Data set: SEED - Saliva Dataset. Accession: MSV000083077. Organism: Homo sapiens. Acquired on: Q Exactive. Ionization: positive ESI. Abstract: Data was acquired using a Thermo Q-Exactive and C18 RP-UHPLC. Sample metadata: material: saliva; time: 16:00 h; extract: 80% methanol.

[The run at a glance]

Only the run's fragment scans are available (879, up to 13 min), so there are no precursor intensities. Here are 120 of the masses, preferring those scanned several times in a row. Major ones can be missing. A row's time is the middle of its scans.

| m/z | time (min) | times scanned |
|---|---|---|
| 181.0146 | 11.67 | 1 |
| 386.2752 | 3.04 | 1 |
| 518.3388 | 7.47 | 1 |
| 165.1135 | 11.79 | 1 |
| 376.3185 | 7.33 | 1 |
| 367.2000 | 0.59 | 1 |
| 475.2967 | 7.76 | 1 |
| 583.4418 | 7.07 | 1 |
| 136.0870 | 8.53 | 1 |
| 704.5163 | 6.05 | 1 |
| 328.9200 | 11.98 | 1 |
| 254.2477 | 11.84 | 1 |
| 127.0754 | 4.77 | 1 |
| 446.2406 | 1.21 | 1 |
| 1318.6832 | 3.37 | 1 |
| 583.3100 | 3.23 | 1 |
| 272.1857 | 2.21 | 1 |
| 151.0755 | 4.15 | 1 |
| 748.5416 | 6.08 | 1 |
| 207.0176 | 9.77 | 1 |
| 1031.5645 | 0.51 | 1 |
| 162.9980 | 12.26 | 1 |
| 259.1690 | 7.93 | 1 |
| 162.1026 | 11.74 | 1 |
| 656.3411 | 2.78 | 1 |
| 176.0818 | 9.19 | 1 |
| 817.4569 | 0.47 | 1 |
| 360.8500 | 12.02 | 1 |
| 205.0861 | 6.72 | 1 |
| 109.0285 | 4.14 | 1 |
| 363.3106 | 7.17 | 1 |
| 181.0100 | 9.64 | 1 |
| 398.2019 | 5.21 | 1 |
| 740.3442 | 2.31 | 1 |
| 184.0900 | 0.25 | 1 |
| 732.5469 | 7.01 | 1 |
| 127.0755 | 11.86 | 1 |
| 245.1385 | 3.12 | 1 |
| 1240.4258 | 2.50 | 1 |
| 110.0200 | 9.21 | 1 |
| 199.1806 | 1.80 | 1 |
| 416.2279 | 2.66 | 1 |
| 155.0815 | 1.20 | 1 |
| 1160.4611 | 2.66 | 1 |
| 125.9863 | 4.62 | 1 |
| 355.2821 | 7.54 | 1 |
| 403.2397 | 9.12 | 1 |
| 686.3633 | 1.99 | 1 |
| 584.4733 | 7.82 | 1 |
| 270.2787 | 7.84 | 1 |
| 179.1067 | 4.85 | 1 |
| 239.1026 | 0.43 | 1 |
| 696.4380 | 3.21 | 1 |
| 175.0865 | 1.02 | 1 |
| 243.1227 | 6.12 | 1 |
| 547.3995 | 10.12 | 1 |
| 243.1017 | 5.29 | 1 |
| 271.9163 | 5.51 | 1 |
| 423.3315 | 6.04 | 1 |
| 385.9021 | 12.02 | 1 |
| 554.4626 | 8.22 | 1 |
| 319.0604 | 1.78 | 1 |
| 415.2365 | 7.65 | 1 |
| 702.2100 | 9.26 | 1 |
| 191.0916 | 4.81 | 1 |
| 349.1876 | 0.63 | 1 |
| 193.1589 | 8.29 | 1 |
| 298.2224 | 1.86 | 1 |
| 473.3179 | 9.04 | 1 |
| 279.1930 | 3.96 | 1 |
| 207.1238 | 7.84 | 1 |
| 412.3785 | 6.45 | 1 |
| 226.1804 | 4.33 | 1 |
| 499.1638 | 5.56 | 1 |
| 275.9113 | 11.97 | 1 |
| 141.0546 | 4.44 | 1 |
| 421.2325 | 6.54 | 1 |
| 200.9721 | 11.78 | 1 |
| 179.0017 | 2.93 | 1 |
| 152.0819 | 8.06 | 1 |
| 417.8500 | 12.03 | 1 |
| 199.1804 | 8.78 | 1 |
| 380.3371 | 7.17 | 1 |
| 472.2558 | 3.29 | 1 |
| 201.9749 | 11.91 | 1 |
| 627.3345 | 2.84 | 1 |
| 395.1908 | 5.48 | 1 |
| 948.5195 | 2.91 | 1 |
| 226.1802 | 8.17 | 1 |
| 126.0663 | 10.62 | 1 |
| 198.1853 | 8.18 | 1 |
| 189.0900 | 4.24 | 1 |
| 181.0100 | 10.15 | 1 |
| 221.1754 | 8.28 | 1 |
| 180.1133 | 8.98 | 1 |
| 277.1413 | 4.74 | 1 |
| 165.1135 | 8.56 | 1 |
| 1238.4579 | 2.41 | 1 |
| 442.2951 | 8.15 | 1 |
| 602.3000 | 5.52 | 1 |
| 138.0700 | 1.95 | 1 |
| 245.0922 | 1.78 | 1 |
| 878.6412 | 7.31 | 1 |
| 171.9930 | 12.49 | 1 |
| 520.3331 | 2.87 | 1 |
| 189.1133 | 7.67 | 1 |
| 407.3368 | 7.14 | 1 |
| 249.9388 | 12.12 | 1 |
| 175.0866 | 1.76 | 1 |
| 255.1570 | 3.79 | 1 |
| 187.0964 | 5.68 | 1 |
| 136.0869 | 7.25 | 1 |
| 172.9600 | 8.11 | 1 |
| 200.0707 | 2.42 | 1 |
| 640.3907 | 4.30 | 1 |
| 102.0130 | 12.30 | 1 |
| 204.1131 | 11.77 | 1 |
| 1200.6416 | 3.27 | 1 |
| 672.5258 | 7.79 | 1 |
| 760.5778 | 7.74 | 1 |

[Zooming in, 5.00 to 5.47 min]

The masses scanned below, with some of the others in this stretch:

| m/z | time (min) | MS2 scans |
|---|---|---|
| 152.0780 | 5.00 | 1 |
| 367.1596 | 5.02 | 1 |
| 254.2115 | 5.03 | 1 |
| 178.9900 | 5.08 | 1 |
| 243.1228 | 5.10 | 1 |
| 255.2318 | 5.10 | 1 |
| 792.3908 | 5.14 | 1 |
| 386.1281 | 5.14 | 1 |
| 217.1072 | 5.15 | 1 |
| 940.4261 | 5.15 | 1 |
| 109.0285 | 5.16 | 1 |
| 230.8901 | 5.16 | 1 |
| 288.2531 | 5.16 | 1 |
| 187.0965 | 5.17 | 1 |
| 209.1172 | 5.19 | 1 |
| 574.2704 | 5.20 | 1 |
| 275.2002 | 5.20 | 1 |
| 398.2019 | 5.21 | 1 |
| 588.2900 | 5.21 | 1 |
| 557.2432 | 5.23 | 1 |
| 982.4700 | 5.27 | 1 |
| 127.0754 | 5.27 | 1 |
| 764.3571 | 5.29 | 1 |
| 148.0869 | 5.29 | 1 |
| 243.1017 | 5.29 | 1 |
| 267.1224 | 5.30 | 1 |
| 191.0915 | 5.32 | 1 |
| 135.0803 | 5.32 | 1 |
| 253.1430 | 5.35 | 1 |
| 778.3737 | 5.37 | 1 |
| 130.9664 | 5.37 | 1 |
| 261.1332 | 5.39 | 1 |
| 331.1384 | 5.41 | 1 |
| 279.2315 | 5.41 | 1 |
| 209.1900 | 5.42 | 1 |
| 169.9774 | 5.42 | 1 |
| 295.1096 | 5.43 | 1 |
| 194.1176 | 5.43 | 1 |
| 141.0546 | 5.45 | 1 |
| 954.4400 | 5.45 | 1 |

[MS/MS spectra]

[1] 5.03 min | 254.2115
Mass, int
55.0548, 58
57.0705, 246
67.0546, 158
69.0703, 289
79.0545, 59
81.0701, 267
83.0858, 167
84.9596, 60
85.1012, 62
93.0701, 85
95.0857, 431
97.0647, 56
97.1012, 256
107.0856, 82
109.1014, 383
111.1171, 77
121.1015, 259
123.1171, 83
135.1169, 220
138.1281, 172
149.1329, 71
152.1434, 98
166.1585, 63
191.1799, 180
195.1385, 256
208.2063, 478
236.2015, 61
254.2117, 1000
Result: The ion is C15H28NO2+. Estimated probability 0.99.
Peak formulas, by exact mass: 254.2117: precursor; 236.2015: C15H26NO+; 208.2063: C14H26N+; 195.1385: C12H19O2+; 191.1799: C14H23+; 166.1585: C11H20N+; 152.1434: C10H18N+; 149.1329: C11H17+; 138.1281: C9H16N+; 135.1169: C10H15+; 123.1171: C9H15+; 121.1015: C9H13+; 111.1171: C8H15+; 109.1014: C8H13+; 107.0856: C8H11+; 97.1012: C7H13+; 97.0647: C6H9O+; 95.0857: C7H11+; 93.0701: C7H9+; 85.1012: C6H13+; 83.0858: C6H11+; 81.0701: C6H9+; 79.0545: C6H7+; 69.0703: C5H9+; 67.0546: C5H7+; 57.0705: C4H9+; 55.0548: C4H7+

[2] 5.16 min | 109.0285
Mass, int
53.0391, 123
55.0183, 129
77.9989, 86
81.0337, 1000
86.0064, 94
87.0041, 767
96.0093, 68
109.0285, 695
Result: The ion is C6H5O2+. Estimated probability 0.96.
Peak formulas, by exact mass: 109.0285: precursor; 81.0337: C5H5O+; 55.0183: C3H3O+; 53.0391: C4H5+

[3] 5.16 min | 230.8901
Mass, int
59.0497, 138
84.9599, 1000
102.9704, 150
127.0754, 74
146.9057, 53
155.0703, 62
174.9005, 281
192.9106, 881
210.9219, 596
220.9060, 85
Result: Likely inorganic or metal-containing ion. Estimated probability 0.80.

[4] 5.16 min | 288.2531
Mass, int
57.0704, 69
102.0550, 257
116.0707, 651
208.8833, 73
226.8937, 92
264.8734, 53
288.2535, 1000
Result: Likely 2-(dodecylamino)-3-hydroxybutanoic acid, CCCCCCCCCCCCNC(C(=O)O)C(C)O or a close isomer (C16H33NO3, [M+H]+). Estimated probability 0.77.
Peak formulas, by exact mass: 288.2535: precursor; 116.0707: C5H10NO2+; 102.0550: C4H8NO2+; 57.0704: C4H9+
Chance of each structure for C16H33NO3 [M+H]+: 2-(dodecylamino)-3-hydroxybutanoic acid, CCCCCCCCCCCCNC(C(=O)O)C(C)O, p=0.34; 3-[2-hydroxydodecyl(methyl)amino]propanoic acid, CCCCCCCCCCC(O)CN(C)CCC(=O)O, p=0.06; other, p=0.60

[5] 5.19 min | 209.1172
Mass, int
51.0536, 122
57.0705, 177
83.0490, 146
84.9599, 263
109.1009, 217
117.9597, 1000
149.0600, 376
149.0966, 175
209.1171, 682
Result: Ion formula probably C12H17O3+. A better scan would help confirm this.

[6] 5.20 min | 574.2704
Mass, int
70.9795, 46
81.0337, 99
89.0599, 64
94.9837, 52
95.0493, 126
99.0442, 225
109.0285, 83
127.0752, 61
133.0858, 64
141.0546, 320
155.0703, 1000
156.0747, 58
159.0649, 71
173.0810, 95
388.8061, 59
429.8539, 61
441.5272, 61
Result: Likely formula C23H40O15 ([M+NH4]+, ion C23H44NO15+). Estimated probability 0.78.
Peak formulas, by exact mass: 173.0810: C8H13O4+; 159.0649: C7H11O4+; 155.0703: C8H11O3+; 141.0546: C7H9O3+; 133.0858: C6H13O3+; 127.0752: C7H11O2+; 109.0285: C6H5O2+; 99.0442: C5H7O2+; 95.0493: C6H7O+; 89.0599: C4H9O2+; 81.0337: C5H5O+

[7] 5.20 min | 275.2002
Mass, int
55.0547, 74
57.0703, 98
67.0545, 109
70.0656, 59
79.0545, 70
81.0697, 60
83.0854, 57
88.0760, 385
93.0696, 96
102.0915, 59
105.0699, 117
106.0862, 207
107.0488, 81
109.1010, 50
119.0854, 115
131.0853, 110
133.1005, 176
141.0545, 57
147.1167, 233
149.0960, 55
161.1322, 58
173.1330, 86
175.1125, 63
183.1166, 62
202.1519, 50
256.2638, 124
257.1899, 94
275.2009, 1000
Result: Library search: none. No confident formula. Precursor loses H2O to 257.1899. Small ions: 173.1330 C13H17+, 161.1322 C12H17+, 149.0960 C10H13O+, 147.1167 C11H15+, 131.0853 C10H11+, 119.0854 C9H11+, 109.1010 C8H13+, 105.0699 C8H9+, 93.0696 C7H9+, 83.0854 C6H11+, 81.0697 C6H9+, 79.0545 C6H7+, 70.0656 C4H8N+, 67.0545 C5H7+, 57.0703 C4H9+, 55.0547 C4H7+.

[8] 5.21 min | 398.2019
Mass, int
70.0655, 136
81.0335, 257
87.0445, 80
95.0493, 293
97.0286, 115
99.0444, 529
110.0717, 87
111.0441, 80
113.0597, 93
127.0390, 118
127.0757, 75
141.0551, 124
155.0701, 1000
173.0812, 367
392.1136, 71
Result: Likely formula C16H28O10 ([M+NH4]+, ion C16H32NO10+). Estimated probability 0.80.
Peak formulas, by exact mass: 173.0812: C8H13O4+; 155.0701: C8H11O3+; 141.0551: C7H9O3+; 127.0757: C7H11O2+; 127.0390: C6H7O3+; 113.0597: C6H9O2+; 111.0441: C6H7O2+; 99.0444: C5H7O2+; 97.0286: C5H5O2+; 95.0493: C6H7O+; 87.0445: C4H7O2+; 81.0335: C5H5O+

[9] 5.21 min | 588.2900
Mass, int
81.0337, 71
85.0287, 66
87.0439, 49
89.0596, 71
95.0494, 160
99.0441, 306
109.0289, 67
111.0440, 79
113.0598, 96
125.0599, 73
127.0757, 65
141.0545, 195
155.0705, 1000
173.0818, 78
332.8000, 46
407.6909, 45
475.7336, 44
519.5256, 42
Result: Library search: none. No confident formula. Small ions: 155.0705 C8H11O3+, 141.0545 C7H9O3+, 127.0757 C7H11O2+, 125.0599 C7H9O2+, 113.0598 C6H9O2+, 111.0440 C6H7O2+, 109.0289 C6H5O2+, 99.0441 C5H7O2+, 95.0494 C6H7O+, 89.0596 C4H9O2+, 85.0287 C4H5O2+, 81.0337 C5H5O+.

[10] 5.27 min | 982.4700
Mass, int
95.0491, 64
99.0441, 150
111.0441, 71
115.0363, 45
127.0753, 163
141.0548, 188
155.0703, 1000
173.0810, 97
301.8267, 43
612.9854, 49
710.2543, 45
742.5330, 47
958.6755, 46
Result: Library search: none. No confident formula. Small ions: 173.0810 C8H13O4+, 155.0703 C8H11O3+, 141.0548 C7H9O3+, 127.0753 C7H11O2+, 111.0441 C6H7O2+, 99.0441 C5H7O2+, 95.0491 C6H7O+.

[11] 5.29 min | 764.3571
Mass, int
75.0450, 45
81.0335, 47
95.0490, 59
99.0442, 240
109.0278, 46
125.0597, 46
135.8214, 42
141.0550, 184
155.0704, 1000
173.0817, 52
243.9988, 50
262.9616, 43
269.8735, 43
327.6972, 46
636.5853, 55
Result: Likely formula C31H54O20 ([M+NH4]+, ion C31H58NO20+). Estimated probability 0.82.
Peak formulas, by exact mass: 173.0817: C8H13O4+; 155.0704: C8H11O3+; 141.0550: C7H9O3+; 125.0597: C7H9O2+; 109.0278: C6H5O2+; 99.0442: C5H7O2+; 95.0490: C6H7O+; 81.0335: C5H5O+; 75.0450: C3H7O2+

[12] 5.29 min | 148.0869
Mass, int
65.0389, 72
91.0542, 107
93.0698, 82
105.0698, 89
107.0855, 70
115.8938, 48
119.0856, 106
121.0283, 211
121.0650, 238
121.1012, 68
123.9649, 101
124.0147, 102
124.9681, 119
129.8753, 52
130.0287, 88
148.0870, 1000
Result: Ion formula probably C8H10N3+. This spectrum alone may not be enough to confirm it.

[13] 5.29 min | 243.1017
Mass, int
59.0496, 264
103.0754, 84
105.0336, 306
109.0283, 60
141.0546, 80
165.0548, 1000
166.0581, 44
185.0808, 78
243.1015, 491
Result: The ion is C15H15O3+. Estimated probability 1.00. Class: Benzene and substituted derivatives.
Peak formulas, by exact mass: 243.1015: precursor; 165.0548: C9H9O3+; 141.0546: C7H9O3+; 109.0283: C6H5O2+; 105.0336: C7H5O+; 59.0496: C3H7O+

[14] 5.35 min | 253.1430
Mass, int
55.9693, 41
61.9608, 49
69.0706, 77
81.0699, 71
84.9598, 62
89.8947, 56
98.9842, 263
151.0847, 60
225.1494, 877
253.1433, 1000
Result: The ion is C14H21O4+. A better scan would help confirm this. Estimated probability 0.92.
Peak formulas, by exact mass: 253.1433: precursor; 225.1494: C13H21O3+; 81.0699: C6H9+; 69.0706: C5H9+

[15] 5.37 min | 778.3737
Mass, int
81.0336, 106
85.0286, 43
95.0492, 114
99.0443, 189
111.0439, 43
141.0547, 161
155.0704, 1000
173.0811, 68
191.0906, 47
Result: Ion formula probably C32H60NO20+. Estimated probability 0.66.
Peak formulas, by exact mass: 191.0906: C8H15O5+; 173.0811: C8H13O4+; 155.0704: C8H11O3+; 141.0547: C7H9O3+; 111.0439: C6H7O2+; 99.0443: C5H7O2+; 95.0492: C6H7O+; 85.0286: C4H5O2+; 81.0336: C5H5O+

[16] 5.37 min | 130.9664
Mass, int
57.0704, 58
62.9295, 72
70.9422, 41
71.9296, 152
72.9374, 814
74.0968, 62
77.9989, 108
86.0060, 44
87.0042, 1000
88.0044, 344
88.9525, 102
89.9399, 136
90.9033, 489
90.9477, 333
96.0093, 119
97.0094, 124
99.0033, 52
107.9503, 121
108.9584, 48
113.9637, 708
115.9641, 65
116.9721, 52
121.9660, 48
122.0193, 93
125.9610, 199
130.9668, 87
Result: Likely iron adduct ion: FeC2H5NO2+. Estimated probability 0.97.

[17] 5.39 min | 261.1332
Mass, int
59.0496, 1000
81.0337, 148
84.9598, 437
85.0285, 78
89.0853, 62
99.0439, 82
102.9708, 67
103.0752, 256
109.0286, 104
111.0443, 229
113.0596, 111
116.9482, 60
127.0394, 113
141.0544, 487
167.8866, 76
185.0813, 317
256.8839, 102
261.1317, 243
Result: Ion formula probably C12H21O6+. Estimated probability 0.72.
Peak formulas, by exact mass: 261.1317: precursor; 185.0813: C9H13O4+; 141.0544: C7H9O3+; 127.0394: C6H7O3+; 113.0596: C6H9O2+; 111.0443: C6H7O2+; 109.0286: C6H5O2+; 103.0752: C5H11O2+; 99.0439: C5H7O2+; 85.0285: C4H5O2+; 81.0337: C5H5O+; 59.0496: C3H7O+

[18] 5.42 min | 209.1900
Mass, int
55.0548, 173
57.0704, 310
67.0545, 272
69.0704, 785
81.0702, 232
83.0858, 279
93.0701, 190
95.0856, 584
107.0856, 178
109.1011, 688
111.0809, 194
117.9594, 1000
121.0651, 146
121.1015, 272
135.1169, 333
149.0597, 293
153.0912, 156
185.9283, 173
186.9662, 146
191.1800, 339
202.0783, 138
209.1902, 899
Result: The ion is C14H25O+. Estimated probability 1.00.
Peak formulas, by exact mass: 209.1902: precursor; 191.1800: C14H23+; 135.1169: C10H15+; 121.1015: C9H13+; 111.0809: C7H11O+; 109.1011: C8H13+; 107.0856: C8H11+; 95.0856: C7H11+; 93.0701: C7H9+; 83.0858: C6H11+; 81.0702: C6H9+; 69.0704: C5H9+; 67.0545: C5H7+; 57.0704: C4H9+; 55.0548: C4H7+

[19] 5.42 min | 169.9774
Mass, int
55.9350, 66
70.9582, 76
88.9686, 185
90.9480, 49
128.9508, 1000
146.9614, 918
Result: Likely inorganic or metal-containing ion. Estimated probability 0.80.

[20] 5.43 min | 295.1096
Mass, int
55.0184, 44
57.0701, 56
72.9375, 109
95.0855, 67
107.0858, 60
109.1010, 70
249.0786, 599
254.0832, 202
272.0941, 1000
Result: Likely iron adduct ion: FeC13H23N2O2+. Estimated probability 0.70.

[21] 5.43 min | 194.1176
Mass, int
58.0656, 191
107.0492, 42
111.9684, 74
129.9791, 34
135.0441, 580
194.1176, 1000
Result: Tentatively (4-carboxyphenyl)methyl-trimethylazanium, C[N+](C)(C)Cc1ccc(C(=O)O)cc1 (C11H16NO2, [M]+). Estimated probability 0.57.
Peak formulas, by exact mass: 194.1176: precursor; 135.0441: C8H7O2+; 107.0492: C7H7O+; 58.0656: C3H8N+
Chance of each structure for C11H16NO2 [M]+: (4-carboxyphenyl)methyl-trimethylazanium, C[N+](C)(C)Cc1ccc(C(=O)O)cc1, p=0.57; (3-carboxyphenyl)methyl-trimethylazanium, C[N+](C)(C)Cc1cccc(C(=O)O)c1, p=0.06; other, p=0.37

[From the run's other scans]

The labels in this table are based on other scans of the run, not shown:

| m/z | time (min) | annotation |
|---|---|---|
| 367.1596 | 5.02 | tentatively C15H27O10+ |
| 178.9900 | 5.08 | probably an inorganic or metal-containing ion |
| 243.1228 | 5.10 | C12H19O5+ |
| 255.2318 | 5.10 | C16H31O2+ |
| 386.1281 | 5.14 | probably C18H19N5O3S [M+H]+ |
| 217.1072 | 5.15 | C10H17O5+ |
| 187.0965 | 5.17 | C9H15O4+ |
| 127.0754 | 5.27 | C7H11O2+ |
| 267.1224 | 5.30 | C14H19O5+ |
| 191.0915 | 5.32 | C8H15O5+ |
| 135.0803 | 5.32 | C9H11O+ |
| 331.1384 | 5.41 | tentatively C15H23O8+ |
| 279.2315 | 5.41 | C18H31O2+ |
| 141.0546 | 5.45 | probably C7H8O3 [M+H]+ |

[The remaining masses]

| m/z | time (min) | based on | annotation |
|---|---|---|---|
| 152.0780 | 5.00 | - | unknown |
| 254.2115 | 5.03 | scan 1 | C15H28NO2+ |
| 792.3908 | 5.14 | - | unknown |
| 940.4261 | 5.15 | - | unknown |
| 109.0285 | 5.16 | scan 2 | C6H5O2+ |
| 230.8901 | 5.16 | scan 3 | probably an inorganic or metal-containing ion |
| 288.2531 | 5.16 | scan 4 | likely 2-(dodecylamino)-3-hydroxybutanoic acid or an isomer, C16H33NO3 [M+H]+ |
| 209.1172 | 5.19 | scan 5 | tentatively C12H17O3+ |
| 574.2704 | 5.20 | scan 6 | probably C23H40O15 [M+NH4]+ |
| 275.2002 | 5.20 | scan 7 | unknown |
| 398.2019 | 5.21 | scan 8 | probably C16H28O10 [M+NH4]+ |
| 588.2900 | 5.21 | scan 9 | unknown |
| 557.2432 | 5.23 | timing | probably [M+H]+ of the molecule that gives 574.2704 (C23H40O15) |
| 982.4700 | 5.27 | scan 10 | unknown |
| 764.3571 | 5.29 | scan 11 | probably C31H54O20 [M+NH4]+ |
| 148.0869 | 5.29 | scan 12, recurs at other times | tentatively C8H10N3+ (perhaps background, or a peak's tail) |
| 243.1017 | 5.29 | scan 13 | C15H15O3+ |
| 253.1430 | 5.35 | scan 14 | probably C14H21O4+ |
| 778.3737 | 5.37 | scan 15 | tentatively C32H60NO20+ |
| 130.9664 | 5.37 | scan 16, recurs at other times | probably an iron adduct ion (perhaps background, or a peak's tail) |
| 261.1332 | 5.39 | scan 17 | tentatively C12H21O6+ |
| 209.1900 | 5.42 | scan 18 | C14H25O+ |
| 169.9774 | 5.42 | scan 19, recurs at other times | probably an inorganic or metal-containing ion (perhaps background, or a peak's tail) |
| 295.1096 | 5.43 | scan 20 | probably an iron adduct ion |
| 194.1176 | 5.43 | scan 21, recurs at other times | tentatively (4-carboxyphenyl)methyl-trimethylazanium, C11H16NO2 [M]+, usually a lab contaminant (perhaps background, or a peak's tail) |
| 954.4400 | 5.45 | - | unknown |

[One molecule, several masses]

- At 5.20 min, 2 masses probably come from one molecule, C23H40O15: 574.2704 [M+NH4]+ and 557.2432 [M+H]+.